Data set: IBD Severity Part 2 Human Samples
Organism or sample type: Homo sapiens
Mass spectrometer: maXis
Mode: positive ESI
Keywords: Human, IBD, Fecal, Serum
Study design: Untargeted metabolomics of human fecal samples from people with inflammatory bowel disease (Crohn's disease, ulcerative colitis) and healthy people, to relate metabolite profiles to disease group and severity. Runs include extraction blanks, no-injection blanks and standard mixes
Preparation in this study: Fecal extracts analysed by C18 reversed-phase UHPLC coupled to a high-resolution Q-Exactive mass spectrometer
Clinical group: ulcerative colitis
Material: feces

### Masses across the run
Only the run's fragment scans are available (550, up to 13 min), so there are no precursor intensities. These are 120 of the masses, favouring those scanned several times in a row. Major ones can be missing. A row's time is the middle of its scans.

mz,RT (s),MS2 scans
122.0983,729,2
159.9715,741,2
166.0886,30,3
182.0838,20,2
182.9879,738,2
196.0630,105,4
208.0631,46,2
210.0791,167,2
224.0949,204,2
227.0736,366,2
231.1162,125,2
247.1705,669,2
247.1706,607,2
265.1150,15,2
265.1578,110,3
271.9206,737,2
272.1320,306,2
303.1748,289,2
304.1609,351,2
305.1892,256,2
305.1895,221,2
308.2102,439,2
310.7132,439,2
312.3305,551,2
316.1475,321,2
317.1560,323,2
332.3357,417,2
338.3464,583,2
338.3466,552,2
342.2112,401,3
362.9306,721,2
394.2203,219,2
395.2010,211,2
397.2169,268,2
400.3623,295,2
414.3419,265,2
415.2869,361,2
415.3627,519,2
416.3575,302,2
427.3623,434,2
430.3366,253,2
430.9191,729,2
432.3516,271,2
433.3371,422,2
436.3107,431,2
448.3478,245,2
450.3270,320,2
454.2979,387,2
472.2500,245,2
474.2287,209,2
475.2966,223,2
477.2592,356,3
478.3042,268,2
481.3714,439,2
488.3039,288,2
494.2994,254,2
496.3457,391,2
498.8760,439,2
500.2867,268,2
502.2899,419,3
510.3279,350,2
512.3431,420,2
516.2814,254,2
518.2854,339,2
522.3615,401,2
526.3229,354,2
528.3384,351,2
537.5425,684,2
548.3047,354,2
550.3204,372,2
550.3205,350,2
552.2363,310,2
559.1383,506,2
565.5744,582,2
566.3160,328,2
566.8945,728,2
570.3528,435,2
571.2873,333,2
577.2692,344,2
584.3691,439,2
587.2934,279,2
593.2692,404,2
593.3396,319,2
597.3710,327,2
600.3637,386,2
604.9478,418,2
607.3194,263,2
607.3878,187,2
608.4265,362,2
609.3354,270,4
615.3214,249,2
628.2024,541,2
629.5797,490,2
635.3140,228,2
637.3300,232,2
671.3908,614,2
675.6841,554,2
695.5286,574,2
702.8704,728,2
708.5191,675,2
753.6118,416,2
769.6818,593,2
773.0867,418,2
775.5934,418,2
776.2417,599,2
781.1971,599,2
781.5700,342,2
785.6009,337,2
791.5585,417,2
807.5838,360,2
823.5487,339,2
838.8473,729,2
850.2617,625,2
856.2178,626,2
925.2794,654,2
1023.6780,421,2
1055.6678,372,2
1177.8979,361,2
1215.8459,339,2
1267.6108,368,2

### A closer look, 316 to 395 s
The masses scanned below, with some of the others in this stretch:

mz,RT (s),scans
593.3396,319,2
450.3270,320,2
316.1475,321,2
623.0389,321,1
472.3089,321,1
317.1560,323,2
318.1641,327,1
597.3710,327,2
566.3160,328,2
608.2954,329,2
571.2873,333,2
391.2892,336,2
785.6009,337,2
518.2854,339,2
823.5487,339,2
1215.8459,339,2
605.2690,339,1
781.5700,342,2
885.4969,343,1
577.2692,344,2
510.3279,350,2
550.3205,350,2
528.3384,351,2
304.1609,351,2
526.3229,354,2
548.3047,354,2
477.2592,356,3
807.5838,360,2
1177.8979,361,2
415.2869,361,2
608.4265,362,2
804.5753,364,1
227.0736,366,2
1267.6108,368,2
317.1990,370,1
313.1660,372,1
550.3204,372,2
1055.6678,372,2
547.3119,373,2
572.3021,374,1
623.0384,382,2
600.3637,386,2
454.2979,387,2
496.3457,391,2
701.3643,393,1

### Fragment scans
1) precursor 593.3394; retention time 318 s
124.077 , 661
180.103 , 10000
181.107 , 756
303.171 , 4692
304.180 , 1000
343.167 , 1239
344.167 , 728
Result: Likely formula C33H44N4O6 ([M+H]+, ion C33H45N4O6+). A better scan would help confirm this. Estimated probability 0.70.
Ranked candidates for C33H44N4O6 [M+H]+: 30% Urobilinogen, CCC1=C(C)C(Cc2[nH]c(Cc3[nH]c(CC4NC(=O)C(C)=C4CC)c(C)c3CCC(=O)O)c(CCC(=O)O)c2C)NC1=O; 3% CCC1=C(C)C(Cc2[nH]c(Cc3[nH]c(CC4NC(=O)C(CC)=C4C)c(C)c3CCC(=O)O)c(CCC(=O)O)c2C)NC1=O; 67% something else

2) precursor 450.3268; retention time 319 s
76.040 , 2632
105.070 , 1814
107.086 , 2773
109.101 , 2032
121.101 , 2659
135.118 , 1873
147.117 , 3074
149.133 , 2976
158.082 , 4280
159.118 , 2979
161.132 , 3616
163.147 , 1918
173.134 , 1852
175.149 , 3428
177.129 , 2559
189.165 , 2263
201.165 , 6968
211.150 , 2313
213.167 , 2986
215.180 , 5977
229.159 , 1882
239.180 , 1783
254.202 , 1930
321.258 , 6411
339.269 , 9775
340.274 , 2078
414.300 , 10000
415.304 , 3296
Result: Mass differences fit 2 H2O to 414.300. Fragments: 414.300 C26H40NO3+, 339.269 C24H35O+. Likely Glycoursodeoxycholic acid, CC(CCC(=O)NCC(=O)O)C1CCC2C3C(O)CC4CC(O)CCC4(C)C3CCC12C (C26H43NO5, [M+H]+). Estimated probability 0.83. Likely class: Steroids and steroid derivatives.
Ranked candidates for C26H43NO5 [M+H]+: 83% Glycoursodeoxycholic acid, CC(CCC(=O)NCC(=O)O)C1CCC2C3C(O)CC4CC(O)CCC4(C)C3CCC12C; 3% glycodeoxycholic acid, CC(CCC(=O)NCC(=O)O)C1CCC2C3CCC4CC(O)CCC4(C)C3CC(O)C12C; 14% something else

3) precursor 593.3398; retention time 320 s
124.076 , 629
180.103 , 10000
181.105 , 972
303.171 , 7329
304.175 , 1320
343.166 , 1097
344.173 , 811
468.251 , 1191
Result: Tentative composition C33H45N4O6+. A better scan would help confirm this. Estimated probability 0.68.
Ranked candidates for C33H44N4O6 [M+H]+: 30% Urobilinogen, CCC1=C(C)C(Cc2[nH]c(Cc3[nH]c(CC4NC(=O)C(C)=C4CC)c(C)c3CCC(=O)O)c(CCC(=O)O)c2C)NC1=O; 3% CCC1=C(C)C(Cc2[nH]c(Cc3[nH]c(CC4NC(=O)C(CC)=C4C)c(C)c3CCC(=O)O)c(CCC(=O)O)c2C)NC1=O; 67% something else

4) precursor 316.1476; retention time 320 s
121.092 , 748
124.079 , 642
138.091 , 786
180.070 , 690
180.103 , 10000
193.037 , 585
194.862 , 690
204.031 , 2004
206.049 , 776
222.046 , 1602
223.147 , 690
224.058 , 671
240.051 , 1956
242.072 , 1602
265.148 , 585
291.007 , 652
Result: Likely calcium adduct ion: CaC13H26NO5+. Estimated probability 0.51.

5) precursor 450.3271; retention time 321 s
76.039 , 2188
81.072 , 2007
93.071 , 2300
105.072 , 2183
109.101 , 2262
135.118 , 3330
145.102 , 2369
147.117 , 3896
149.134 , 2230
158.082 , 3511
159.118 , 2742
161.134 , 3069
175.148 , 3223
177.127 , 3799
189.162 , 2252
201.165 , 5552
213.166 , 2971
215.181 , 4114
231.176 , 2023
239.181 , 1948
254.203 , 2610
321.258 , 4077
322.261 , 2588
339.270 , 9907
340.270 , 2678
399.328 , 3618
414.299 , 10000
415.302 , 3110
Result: Mass differences fit 2 H2O to 414.299. Assigned ions: 414.299 C26H40NO3+, 339.270 C24H35O+, 215.181 C16H23+, 147.117 C11H15+. Likely Glycoursodeoxycholic acid, CC(CCC(=O)NCC(=O)O)C1CCC2C3C(O)CC4CC(O)CCC4(C)C3CCC12C (C26H43NO5, [M+H]+). Estimated probability 0.81. Likely class: Steroids and steroid derivatives.
Ranked candidates for C26H43NO5 [M+H]+: 81% Glycoursodeoxycholic acid, CC(CCC(=O)NCC(=O)O)C1CCC2C3C(O)CC4CC(O)CCC4(C)C3CCC12C; 3% glycodeoxycholic acid, CC(CCC(=O)NCC(=O)O)C1CCC2C3CCC4CC(O)CCC4(C)C3CC(O)C12C; 16% something else

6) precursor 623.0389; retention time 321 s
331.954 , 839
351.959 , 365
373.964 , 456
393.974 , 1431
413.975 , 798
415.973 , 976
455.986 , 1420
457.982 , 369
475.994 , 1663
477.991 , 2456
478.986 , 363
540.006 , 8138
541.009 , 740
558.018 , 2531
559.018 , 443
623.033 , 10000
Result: Likely inorganic or metal-containing ion. A better scan would help confirm this. Estimated probability 0.77.

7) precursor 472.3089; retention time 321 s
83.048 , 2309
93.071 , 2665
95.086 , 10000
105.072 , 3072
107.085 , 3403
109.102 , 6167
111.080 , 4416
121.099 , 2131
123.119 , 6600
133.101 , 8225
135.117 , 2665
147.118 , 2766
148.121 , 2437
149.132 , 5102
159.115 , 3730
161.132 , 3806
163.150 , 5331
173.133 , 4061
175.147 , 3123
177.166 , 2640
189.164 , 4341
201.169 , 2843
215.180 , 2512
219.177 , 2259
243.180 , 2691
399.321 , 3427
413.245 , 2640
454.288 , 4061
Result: Appears at about the same time as scan 2, and the two masses fit one molecule, C26H43NO5, as [M+H]+ there and [M+Na]+ here. That would make the ion C26H43NNaO5+.
Ranked candidates for C26H43NO5 [M+Na]+: 10% glycodeoxycholic acid, CC(CCC(=O)NCC(=O)O)C1CCC2C3CCC4CC(O)CCC4(C)C3CC(O)C12C; 3% Glycohyodeoxycholic acid, CC(CCC(=O)NCC(=O)O)C1CCC2C3CC(O)C4CC(O)CCC4(C)C3CCC12C; 87% something else

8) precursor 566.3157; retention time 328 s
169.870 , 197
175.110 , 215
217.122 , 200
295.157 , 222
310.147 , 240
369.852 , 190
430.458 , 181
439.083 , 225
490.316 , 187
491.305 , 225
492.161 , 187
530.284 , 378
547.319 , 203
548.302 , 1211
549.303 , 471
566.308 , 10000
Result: Mass differences fit H2O to 548.302. Tentative composition C31H45NNaO7+. A better scan would help confirm this.

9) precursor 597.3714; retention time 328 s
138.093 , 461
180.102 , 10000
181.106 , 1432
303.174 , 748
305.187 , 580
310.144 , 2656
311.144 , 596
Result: [M+H]+ of C33H48N4O6; best candidate, uncertain: Stercobilinogen, CCC1C(=O)NC(Cc2[nH]c(Cc3[nH]c(CC4NC(=O)C(C)C4CC)c(C)c3CCC(=O)O)c(CCC(=O)O)c2C)C1C. Estimated probability 0.56. Likely class: Tetrapyrroles and derivatives. A better scan would help confirm this.
Ranked candidates for C33H48N4O6 [M+H]+: 56% Stercobilinogen, CCC1C(=O)NC(Cc2[nH]c(Cc3[nH]c(CC4NC(=O)C(C)C4CC)c(C)c3CCC(=O)O)c(CCC(=O)O)c2C)C1C; 44% something else

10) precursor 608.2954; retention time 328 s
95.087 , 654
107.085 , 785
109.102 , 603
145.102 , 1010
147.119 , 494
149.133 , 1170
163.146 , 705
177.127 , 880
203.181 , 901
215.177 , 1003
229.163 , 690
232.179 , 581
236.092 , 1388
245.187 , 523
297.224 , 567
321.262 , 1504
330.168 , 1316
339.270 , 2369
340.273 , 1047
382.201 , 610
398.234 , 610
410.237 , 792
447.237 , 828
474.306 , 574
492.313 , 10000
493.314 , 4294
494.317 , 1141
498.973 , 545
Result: Likely formula C31H45NO9S ([M+H]+, ion C31H46NO9S+). Estimated probability 0.77.
Ranked candidates for C31H45NO9S [M+H]+: 22% CC(CCC(=O)Nc1ccc(O)c(C(=O)O)c1)C1CCC2C3CCC4CC(OS(=O)(=O)O)CCC4(C)C3CC(O)C12C (in silico); 78% something else

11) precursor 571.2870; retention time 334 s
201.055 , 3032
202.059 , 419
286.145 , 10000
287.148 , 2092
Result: Tentative composition C34H39N2O6+. A better scan would help confirm this. Estimated probability 0.77.

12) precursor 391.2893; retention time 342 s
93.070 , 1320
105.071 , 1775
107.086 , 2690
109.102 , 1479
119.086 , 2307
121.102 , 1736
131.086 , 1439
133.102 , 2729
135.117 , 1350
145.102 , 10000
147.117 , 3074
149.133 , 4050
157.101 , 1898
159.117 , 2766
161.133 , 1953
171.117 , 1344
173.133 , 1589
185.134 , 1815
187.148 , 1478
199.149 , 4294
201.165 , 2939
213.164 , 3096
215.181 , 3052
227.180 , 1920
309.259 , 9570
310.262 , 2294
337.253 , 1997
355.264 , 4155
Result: Mass differences fit 2 H2O to 355.264, 3 H2O to 337.253. Likely formula C24H38O4 ([M+H]+, ion C24H39O4+). Estimated probability 0.84. Likely class: Steroids and steroid derivatives. A better scan would help confirm this.

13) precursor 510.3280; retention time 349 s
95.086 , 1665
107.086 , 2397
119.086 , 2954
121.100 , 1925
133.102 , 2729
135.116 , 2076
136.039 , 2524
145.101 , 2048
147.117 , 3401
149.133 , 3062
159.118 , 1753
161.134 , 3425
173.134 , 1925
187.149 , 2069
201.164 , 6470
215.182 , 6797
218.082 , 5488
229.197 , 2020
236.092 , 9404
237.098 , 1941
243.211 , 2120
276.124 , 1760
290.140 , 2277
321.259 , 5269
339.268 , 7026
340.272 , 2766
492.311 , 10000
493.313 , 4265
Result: Mass differences fit H2O to 492.311. Assigned product ions: 492.311 C31H42NO4+, 339.268 C24H35O+, 236.092 C12H14NO4+, 201.164 C15H21+. Tentative composition C31H44NO5+. Estimated probability 0.70.
Ranked candidates for C31H45NO6 [M+H-H2O]+: 20% CC(CCC(=O)Nc1ccc(O)c(C(=O)O)c1)C1CCC2C3CCC4CC(O)CCC4(C)C3CC(O)C12C (in silico); 80% something else

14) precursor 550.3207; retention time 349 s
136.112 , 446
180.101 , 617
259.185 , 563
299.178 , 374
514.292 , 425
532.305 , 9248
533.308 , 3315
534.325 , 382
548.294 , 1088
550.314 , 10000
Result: Mass differences fit H2O to 532.305. Likely formula C31H45NO6 ([M+Na]+, ion C31H45NNaO6+). Estimated probability 0.72.
Ranked candidates for C31H45NO6 [M+Na]+: 14% CC(CCC(=O)Nc1ccc(O)c(C(=O)O)c1)C1CCC2C3CCC4CC(O)CCC4(C)C3CC(O)C12C (in silico); 86% something else

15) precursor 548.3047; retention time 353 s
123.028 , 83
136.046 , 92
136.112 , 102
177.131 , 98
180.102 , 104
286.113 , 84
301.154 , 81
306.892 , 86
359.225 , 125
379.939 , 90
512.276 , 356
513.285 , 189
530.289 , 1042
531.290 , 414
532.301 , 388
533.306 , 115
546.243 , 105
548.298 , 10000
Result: Mass differences fit H2O to 530.289, 2 H2O to 512.276. [M+H]+ of C33H41NO6; best candidate, uncertain: Prostaglandin E2 p-benzamidophenyl ester, CCCCCC(O)C=CC1C(O)CC(=O)C1CC=CCCCC(=O)Oc1ccc(NC(=O)c2ccccc2)cc1. A better scan would help confirm this. Estimated probability 0.68.
Ranked candidates for C33H41NO6 [M+H]+: 68% Prostaglandin E2 p-benzamidophenyl ester, CCCCCC(O)C=CC1C(O)CC(=O)C1CC=CCCCC(=O)Oc1ccc(NC(=O)c2ccccc2)cc1; 32% something else

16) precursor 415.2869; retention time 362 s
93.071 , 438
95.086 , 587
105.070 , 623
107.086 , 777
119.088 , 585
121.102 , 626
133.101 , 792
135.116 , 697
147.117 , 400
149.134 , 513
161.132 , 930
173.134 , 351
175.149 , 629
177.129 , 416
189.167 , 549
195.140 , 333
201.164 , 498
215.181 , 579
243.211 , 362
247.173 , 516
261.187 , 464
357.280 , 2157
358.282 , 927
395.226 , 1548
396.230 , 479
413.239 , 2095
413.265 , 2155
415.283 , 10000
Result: [M+Na]+ of C24H40O4; probably Deoxycholic acid, CC(CCC(=O)O)C1CCC2C3CCC4CC(O)CCC4(C)C3CC(O)C12C or a near isomer. Estimated probability 0.75. Likely class: Steroids and steroid derivatives. A better scan would help confirm this.
Ranked candidates for C24H40O4 [M+Na]+: 15% Deoxycholic acid, CC(CCC(=O)O)C1CCC2C3CCC4CC(O)CCC4(C)C3CC(O)C12C; 5% CC(CCC(=O)O)C1CCC2C3CCC4CC(O)CCC4(C)C3C(O)CC12C; 5% CC(CCC(=O)O)C1CC(O)C2C3CCC4CC(O)CCC4(C)C3CCC12C; 4% Isodeoxycholic acid, CC(CCC(=O)O)C1CCC2C3C(O)CC4CCCCC4(C)C3CC(O)C12C; 3% COC(=O)CC(C)C1CCC2C3C(O)CC4CC(O)CCC4(C)C3CCC12C; 68% something else

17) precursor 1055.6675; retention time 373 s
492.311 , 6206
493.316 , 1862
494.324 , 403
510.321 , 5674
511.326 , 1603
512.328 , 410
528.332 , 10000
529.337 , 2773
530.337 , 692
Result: Tentative composition C62H91N2O12+.

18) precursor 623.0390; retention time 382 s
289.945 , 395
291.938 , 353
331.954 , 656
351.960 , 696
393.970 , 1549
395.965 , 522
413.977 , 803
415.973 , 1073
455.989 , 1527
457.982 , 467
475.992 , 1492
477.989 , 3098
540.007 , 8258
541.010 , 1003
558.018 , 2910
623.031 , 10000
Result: Likely inorganic or metal-containing ion. A better scan would help confirm this. Estimated probability 0.74.

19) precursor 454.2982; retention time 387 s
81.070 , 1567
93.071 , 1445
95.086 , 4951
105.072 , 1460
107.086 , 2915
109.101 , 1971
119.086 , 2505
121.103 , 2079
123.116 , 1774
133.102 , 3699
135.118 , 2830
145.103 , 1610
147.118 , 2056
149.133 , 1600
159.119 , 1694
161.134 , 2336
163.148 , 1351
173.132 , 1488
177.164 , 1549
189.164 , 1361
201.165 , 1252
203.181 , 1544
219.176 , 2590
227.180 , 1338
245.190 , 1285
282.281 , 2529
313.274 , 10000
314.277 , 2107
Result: Mass differences fit C2H8NO4P to 313.274. Tentatively the lipid LPE 16:0 (C21H44NO7P, [M+H]+). A better scan would help confirm this. Estimated probability 0.68.

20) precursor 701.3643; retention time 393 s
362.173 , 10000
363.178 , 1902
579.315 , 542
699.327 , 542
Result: Likely formula C21H25NO3 ([2M+Na]+, ion C42H50N2NaO6+). Estimated probability 0.84. Likely class: Benzodioxoles. This ion alone may not settle the call.

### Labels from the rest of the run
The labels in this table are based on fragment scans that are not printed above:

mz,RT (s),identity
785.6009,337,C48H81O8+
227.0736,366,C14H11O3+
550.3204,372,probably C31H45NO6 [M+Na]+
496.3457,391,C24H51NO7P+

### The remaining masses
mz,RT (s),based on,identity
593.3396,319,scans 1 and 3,probably C33H44N4O6 [M+H]+
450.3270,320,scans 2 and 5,"likely Glycoursodeoxycholic acid, C26H43NO5 [M+H]+"
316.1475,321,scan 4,probably a calcium adduct ion
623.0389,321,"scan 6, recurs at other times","probably an inorganic or metal-containing ion (perhaps background, or a peak's tail)"
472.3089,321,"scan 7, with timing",probably [M+Na]+ of the molecule that gives 450.3270 (likely Glycoursodeoxycholic acid)
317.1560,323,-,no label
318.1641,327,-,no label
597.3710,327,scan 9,"tentatively Stercobilinogen, C33H48N4O6 [M+H]+"
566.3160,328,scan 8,tentatively C31H45NNaO7+
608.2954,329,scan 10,probably C31H45NO9S [M+H]+
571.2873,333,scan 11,tentatively C34H39N2O6+
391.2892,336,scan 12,probably C24H38O4 [M+H]+
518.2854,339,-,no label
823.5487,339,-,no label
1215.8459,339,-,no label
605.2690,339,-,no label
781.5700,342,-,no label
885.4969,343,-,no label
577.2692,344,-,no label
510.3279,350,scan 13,tentatively C31H44NO5+
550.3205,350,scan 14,probably C31H45NO6 [M+Na]+
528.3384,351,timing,probably [M+H]+ of the molecule that gives 550.3205 (C31H45NO6)
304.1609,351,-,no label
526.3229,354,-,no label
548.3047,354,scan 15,"tentatively Prostaglandin E2 p-benzamidophenyl ester, C33H41NO6 [M+H]+"
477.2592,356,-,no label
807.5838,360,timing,probably [2M+Na]+ of the molecule that gives 415.2869 (likely Deoxycholic acid or an isomer)
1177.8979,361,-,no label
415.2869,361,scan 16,"likely Deoxycholic acid or an isomer, C24H40O4 [M+Na]+"
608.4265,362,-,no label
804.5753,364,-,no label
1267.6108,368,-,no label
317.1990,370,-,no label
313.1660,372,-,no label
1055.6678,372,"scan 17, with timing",probably [2M+H]+ of the molecule that gives 550.3204 (C31H45NO6)
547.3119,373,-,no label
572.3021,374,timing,probably [M+2Na-H]+ of the molecule that gives 550.3204 (C31H45NO6)
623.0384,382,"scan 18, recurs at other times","probably an inorganic or metal-containing ion (perhaps background, or a peak's tail)"
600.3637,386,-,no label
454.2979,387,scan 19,"tentatively LPE 16:0, C21H44NO7P [M+H]+"
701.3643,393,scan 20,probably C21H25NO3 [2M+Na]+

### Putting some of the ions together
- At 320 s, 2 masses probably come from one molecule, likely Glycoursodeoxycholic acid (C26H43NO5): 450.3270 [M+H]+ and 472.3089 [M+Na]+.
- At 350 s, 2 masses probably come from one molecule, C31H45NO6: 550.3205 [M+Na]+ and 528.3384 [M+H]+.
- At 361 s, 2 masses probably come from one molecule, likely Deoxycholic acid or an isomer (C24H40O4): 415.2869 [M+Na]+ and 807.5838 [2M+Na]+.
- At 372 s, 3 masses probably come from one molecule, C31H45NO6: 550.3204 [M+Na]+, 572.3021 [M+2Na-H]+ and 1055.6678 [2M+H]+.